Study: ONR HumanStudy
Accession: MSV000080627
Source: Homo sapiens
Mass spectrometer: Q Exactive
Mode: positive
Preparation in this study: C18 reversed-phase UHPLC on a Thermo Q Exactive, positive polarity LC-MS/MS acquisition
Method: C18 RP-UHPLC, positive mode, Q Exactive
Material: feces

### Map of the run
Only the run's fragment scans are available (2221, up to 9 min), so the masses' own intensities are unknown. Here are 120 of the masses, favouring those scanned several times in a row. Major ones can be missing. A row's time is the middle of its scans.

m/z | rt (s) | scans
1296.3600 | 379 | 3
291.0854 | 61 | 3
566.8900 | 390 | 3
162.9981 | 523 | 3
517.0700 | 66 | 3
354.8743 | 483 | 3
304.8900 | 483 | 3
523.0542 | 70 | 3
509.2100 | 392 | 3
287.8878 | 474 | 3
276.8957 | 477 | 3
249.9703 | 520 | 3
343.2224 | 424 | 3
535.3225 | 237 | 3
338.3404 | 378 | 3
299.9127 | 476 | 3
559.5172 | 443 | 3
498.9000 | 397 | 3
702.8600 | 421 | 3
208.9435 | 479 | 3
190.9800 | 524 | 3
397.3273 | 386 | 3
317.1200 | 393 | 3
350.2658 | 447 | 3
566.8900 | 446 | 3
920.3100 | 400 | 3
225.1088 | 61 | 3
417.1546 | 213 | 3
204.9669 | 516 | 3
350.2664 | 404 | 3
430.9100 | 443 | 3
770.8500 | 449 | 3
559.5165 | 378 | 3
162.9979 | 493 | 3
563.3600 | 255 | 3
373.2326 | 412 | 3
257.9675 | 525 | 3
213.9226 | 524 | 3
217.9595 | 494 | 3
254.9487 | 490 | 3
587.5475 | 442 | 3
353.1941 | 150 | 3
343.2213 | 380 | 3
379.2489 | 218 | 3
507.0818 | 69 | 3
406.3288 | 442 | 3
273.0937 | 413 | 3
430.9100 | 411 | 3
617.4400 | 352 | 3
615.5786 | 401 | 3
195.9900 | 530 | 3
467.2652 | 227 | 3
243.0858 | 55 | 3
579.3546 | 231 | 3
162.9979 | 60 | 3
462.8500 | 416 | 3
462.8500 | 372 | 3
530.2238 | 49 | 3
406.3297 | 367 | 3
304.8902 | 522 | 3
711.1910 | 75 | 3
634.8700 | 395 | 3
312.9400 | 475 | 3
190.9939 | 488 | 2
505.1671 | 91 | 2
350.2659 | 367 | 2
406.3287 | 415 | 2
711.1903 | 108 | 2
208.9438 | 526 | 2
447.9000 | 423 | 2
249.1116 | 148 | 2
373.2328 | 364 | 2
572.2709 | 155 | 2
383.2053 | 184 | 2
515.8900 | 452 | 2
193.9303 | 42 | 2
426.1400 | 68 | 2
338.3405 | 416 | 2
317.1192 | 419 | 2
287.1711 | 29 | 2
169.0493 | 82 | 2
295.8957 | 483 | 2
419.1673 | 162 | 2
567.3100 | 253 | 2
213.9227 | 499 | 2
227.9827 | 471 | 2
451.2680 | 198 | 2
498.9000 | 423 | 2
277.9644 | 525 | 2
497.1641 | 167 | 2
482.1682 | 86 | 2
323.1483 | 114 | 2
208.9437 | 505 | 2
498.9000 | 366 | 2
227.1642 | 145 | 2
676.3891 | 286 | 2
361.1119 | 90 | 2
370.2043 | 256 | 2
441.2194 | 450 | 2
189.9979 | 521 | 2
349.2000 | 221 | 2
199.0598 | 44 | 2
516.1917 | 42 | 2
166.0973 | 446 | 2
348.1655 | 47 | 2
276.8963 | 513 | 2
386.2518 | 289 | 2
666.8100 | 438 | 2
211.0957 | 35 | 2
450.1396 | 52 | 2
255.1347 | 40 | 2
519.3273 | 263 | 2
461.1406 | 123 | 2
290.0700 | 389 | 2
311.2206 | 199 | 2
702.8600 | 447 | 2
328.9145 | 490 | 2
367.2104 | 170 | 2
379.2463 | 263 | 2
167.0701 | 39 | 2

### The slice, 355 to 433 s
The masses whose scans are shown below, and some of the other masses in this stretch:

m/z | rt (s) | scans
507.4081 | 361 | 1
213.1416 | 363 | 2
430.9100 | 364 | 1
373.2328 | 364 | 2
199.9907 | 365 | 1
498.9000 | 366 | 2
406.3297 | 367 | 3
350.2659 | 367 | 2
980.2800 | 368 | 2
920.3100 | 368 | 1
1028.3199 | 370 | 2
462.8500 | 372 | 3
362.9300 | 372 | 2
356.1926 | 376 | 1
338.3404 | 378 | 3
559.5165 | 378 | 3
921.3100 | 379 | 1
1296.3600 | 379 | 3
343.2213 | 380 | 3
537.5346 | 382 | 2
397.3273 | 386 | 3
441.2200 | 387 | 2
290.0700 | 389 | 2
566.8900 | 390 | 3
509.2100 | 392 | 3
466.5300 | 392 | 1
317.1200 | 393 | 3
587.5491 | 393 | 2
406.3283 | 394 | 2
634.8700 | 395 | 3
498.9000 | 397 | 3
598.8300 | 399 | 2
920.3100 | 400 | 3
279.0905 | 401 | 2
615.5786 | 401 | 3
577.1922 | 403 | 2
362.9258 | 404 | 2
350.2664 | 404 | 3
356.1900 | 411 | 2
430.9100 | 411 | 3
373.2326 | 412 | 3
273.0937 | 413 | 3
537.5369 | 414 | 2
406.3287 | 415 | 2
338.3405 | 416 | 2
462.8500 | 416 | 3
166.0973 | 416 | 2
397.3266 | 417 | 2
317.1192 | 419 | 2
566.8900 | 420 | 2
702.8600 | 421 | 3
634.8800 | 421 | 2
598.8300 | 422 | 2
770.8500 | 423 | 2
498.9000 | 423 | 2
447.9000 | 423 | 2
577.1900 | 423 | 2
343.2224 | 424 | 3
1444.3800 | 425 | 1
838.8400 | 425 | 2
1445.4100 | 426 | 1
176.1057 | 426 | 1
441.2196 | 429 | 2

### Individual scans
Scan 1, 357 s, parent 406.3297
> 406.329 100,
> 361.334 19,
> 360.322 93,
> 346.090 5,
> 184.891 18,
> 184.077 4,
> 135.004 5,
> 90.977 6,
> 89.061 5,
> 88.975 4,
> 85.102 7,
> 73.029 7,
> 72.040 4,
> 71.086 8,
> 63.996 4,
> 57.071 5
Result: Best ion formula, uncertain: C25H44NO3+. This scan alone may not settle the call.

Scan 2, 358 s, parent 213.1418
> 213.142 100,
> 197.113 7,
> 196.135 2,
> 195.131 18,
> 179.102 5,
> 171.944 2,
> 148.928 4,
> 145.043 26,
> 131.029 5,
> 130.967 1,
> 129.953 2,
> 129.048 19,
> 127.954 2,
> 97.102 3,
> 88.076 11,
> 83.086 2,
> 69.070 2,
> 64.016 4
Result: Losses from the precursor: H2O to 195.131. Small ions: 97.102 C7H13+, 83.086 C6H11+, 69.070 C5H9+.

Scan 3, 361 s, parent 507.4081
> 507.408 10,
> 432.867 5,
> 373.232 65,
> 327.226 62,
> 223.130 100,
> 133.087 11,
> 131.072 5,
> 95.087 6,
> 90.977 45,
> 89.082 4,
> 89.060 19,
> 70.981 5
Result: Small ions: 95.087 C7H11+, 89.060 C4H9O2+.

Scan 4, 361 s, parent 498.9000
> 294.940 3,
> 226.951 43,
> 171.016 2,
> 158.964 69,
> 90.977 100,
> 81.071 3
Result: Reads as salt cluster ion. Estimated probability 0.96.

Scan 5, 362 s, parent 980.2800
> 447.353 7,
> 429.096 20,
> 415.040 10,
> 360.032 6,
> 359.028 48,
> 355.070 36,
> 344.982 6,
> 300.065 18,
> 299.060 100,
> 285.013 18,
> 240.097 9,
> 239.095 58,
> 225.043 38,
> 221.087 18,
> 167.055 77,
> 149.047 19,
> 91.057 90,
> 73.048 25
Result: Reads as siloxane background ion. Estimated probability 0.95.

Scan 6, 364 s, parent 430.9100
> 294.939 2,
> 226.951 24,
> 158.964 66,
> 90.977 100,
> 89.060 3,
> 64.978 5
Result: Reads as salt cluster ion. Estimated probability 0.80.

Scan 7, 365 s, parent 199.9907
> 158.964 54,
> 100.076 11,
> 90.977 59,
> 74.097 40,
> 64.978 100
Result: Reads as inorganic or metal-containing ion. Estimated probability 0.80.

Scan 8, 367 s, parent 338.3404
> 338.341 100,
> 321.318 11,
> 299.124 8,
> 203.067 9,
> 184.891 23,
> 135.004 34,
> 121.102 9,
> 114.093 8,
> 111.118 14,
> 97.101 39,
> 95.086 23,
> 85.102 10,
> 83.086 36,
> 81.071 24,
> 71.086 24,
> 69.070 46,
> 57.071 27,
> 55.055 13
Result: C22H44NO+; most likely C22H43NO as [M+H]+. No structure assigned. Estimated probability 0.76.
Peak formulas, by exact mass: 338.341 C22H44NO+ (precursor); 321.318 C22H41O+; 121.102 C9H13+; 114.093 C6H12NO+; 111.118 C8H15+; 97.101 C7H13+; 95.086 C7H11+; 85.102 C6H13+; 83.086 C6H11+; 81.071 C6H9+; 71.086 C5H11+; 69.070 C5H9+; 57.071 C4H9+; 55.055 C4H7+

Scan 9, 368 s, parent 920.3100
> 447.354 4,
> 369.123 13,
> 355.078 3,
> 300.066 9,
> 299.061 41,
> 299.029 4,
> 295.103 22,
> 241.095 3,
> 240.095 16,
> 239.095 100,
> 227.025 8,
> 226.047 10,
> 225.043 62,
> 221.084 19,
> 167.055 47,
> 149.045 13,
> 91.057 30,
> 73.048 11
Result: Reads as siloxane background ion. Estimated probability 0.95.

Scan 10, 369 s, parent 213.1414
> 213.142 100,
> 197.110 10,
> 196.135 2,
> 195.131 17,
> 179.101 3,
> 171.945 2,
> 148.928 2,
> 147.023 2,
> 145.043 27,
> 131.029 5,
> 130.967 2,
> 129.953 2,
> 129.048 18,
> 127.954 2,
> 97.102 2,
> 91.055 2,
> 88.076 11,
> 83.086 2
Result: Losses from the precursor: H2O to 195.131. Small ions: 97.102 C7H13+, 83.086 C6H11+.

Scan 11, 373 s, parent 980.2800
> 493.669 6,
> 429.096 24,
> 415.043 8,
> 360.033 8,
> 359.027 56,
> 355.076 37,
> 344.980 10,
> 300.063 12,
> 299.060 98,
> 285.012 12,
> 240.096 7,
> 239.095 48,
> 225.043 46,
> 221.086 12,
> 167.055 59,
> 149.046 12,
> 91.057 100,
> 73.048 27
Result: Reads as siloxane background ion. Estimated probability 0.95.

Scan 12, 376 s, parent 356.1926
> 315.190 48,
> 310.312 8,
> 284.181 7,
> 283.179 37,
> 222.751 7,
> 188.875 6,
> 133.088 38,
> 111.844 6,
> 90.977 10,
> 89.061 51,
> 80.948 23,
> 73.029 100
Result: Small ions: 89.061 C4H9O2+, 73.029 C3H5O2+.

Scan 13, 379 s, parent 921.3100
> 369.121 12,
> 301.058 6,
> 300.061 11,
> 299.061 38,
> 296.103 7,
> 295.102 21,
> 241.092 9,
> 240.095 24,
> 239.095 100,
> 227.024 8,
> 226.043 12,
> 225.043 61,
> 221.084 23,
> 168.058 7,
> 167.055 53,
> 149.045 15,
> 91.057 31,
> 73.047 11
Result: Reads as siloxane background ion. Estimated probability 0.95.

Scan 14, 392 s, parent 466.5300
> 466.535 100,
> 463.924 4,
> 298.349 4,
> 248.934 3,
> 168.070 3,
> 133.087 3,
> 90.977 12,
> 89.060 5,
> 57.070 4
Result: Best ion formula, uncertain: C32H68N+. This scan alone may not settle the call.

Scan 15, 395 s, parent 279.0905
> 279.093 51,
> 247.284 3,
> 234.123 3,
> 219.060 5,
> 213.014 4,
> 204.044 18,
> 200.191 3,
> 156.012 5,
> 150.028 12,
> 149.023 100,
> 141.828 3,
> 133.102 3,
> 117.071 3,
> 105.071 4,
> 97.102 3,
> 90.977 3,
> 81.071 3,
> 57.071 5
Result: Best ion formula, uncertain: C18H16OP+. This scan alone may not settle the call. Much of the strong signal is not assigned to this ion.

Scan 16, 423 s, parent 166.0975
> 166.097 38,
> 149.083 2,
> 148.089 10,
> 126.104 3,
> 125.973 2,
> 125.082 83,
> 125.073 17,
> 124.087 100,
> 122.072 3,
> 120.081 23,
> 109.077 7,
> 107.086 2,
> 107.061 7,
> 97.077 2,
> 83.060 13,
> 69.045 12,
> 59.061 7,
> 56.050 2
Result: C8H12N3O+; most likely C8H11N3O as [M+H]+. No structure assigned. Estimated probability 0.88.
Structure candidates for C8H11N3O [M+H]+, most likely first: N-(2,5-dimethylpyrimidin-4-yl)acetamide, CC(=O)Nc1nc(C)ncc1C (in silico), p=0.09; CC(=O)Nc1cnc(C)nc1C (in silico), p=0.04; CC(=O)Nc1nc(C)cnc1C (in silico), p=0.04; something else, p=0.83
Peak formulas, by exact mass: 166.097 C8H12N3O+ (precursor); 124.087 C6H10N3+; 109.077 C6H9N2+; 107.061 C6H7N2+; 83.060 C4H7N2+; 69.045 C3H5N2+; 59.061 C2H7N2+

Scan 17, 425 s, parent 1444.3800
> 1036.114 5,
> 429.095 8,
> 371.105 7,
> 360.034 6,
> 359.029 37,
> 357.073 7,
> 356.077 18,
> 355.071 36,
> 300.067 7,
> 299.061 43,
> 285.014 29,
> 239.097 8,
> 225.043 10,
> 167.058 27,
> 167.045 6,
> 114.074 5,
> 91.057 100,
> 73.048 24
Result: Reads as siloxane background ion. Estimated probability 0.95.

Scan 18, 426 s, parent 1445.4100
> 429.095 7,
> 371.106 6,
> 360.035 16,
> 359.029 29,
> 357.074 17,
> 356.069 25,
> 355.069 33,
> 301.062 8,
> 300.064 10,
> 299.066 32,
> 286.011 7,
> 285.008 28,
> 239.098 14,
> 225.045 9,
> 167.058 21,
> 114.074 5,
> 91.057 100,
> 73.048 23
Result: Reads as siloxane background ion. This scan alone may not settle the call. Estimated probability 0.93.

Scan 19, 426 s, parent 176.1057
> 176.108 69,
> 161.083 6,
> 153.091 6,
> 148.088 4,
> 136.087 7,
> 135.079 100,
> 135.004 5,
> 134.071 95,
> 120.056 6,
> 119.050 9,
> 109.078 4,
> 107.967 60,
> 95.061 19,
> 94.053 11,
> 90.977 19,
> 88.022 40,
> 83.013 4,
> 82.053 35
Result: Best ion formula, uncertain: C11H14NO+. Estimated probability 0.86.
Peak formulas, by exact mass: 176.108 C11H14NO+ (precursor); 135.079 C9H11O+; 119.050 C8H7O+

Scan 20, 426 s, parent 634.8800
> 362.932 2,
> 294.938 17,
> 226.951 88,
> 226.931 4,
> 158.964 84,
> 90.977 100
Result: Reads as salt cluster ion. Estimated probability 0.80.

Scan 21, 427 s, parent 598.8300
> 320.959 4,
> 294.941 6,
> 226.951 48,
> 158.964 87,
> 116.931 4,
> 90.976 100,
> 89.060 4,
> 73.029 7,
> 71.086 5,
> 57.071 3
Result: Reads as inorganic or metal-containing ion. Estimated probability 0.80.

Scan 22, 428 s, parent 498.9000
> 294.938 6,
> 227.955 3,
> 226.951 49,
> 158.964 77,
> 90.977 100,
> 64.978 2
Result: Reads as salt cluster ion. Estimated probability 0.96.

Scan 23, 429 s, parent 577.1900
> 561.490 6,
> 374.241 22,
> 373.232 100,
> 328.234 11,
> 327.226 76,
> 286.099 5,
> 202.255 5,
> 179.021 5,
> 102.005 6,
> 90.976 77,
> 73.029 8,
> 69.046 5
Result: Small ions: 73.029 C3H5O2+, 69.046 C3H5N2+.

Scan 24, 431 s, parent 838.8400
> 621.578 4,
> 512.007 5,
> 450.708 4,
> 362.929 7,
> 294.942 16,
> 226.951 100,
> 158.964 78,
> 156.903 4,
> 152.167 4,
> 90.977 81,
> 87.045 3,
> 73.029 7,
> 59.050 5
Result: Small ions: 73.029 C3H5O2+, 59.050 C3H7O+.

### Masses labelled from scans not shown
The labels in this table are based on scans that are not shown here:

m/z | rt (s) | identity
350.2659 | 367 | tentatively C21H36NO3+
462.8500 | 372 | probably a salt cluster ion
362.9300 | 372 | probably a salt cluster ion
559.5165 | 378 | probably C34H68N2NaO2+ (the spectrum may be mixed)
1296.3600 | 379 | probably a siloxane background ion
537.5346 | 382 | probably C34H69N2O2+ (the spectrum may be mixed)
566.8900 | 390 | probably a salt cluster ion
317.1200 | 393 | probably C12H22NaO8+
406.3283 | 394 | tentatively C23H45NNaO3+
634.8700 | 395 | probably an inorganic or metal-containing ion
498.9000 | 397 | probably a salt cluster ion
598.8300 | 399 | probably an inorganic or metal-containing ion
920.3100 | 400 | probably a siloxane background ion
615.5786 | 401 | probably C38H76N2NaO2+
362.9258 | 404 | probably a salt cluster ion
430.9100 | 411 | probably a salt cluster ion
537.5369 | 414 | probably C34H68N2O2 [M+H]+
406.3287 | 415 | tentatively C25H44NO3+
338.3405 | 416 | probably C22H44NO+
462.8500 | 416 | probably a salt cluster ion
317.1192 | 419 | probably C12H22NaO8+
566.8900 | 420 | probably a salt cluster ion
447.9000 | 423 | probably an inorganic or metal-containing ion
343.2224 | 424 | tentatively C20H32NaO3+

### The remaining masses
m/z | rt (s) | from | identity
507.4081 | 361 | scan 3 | no label
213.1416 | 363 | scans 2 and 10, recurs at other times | no label (perhaps background, or a peak's tail)
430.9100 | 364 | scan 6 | probably a salt cluster ion
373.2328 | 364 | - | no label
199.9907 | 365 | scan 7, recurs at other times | probably an inorganic or metal-containing ion (perhaps background, or a peak's tail)
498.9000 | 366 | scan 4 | probably a salt cluster ion
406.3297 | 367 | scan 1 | tentatively C25H44NO3+
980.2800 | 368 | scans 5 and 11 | probably a siloxane background ion
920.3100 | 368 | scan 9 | probably a siloxane background ion
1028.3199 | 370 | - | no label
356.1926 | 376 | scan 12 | no label
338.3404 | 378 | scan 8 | probably C22H43NO [M+H]+
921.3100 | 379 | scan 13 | probably a siloxane background ion
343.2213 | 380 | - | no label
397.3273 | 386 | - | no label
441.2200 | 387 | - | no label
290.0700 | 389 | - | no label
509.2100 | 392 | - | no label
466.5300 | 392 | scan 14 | tentatively C32H68N+
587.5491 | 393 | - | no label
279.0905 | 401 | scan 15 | tentatively C18H16OP+ (the spectrum may be mixed)
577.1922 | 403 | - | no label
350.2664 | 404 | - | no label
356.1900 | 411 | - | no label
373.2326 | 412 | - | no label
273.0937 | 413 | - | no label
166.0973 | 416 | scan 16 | probably C8H11N3O [M+H]+
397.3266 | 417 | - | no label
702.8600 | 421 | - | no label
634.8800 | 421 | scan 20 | probably a salt cluster ion
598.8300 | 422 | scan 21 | probably an inorganic or metal-containing ion
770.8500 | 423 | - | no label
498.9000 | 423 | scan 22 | probably a salt cluster ion
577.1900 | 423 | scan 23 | no label
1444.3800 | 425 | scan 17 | probably a siloxane background ion
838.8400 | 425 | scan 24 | no label
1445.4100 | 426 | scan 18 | probably a siloxane background ion
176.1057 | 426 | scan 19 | tentatively C11H14NO+
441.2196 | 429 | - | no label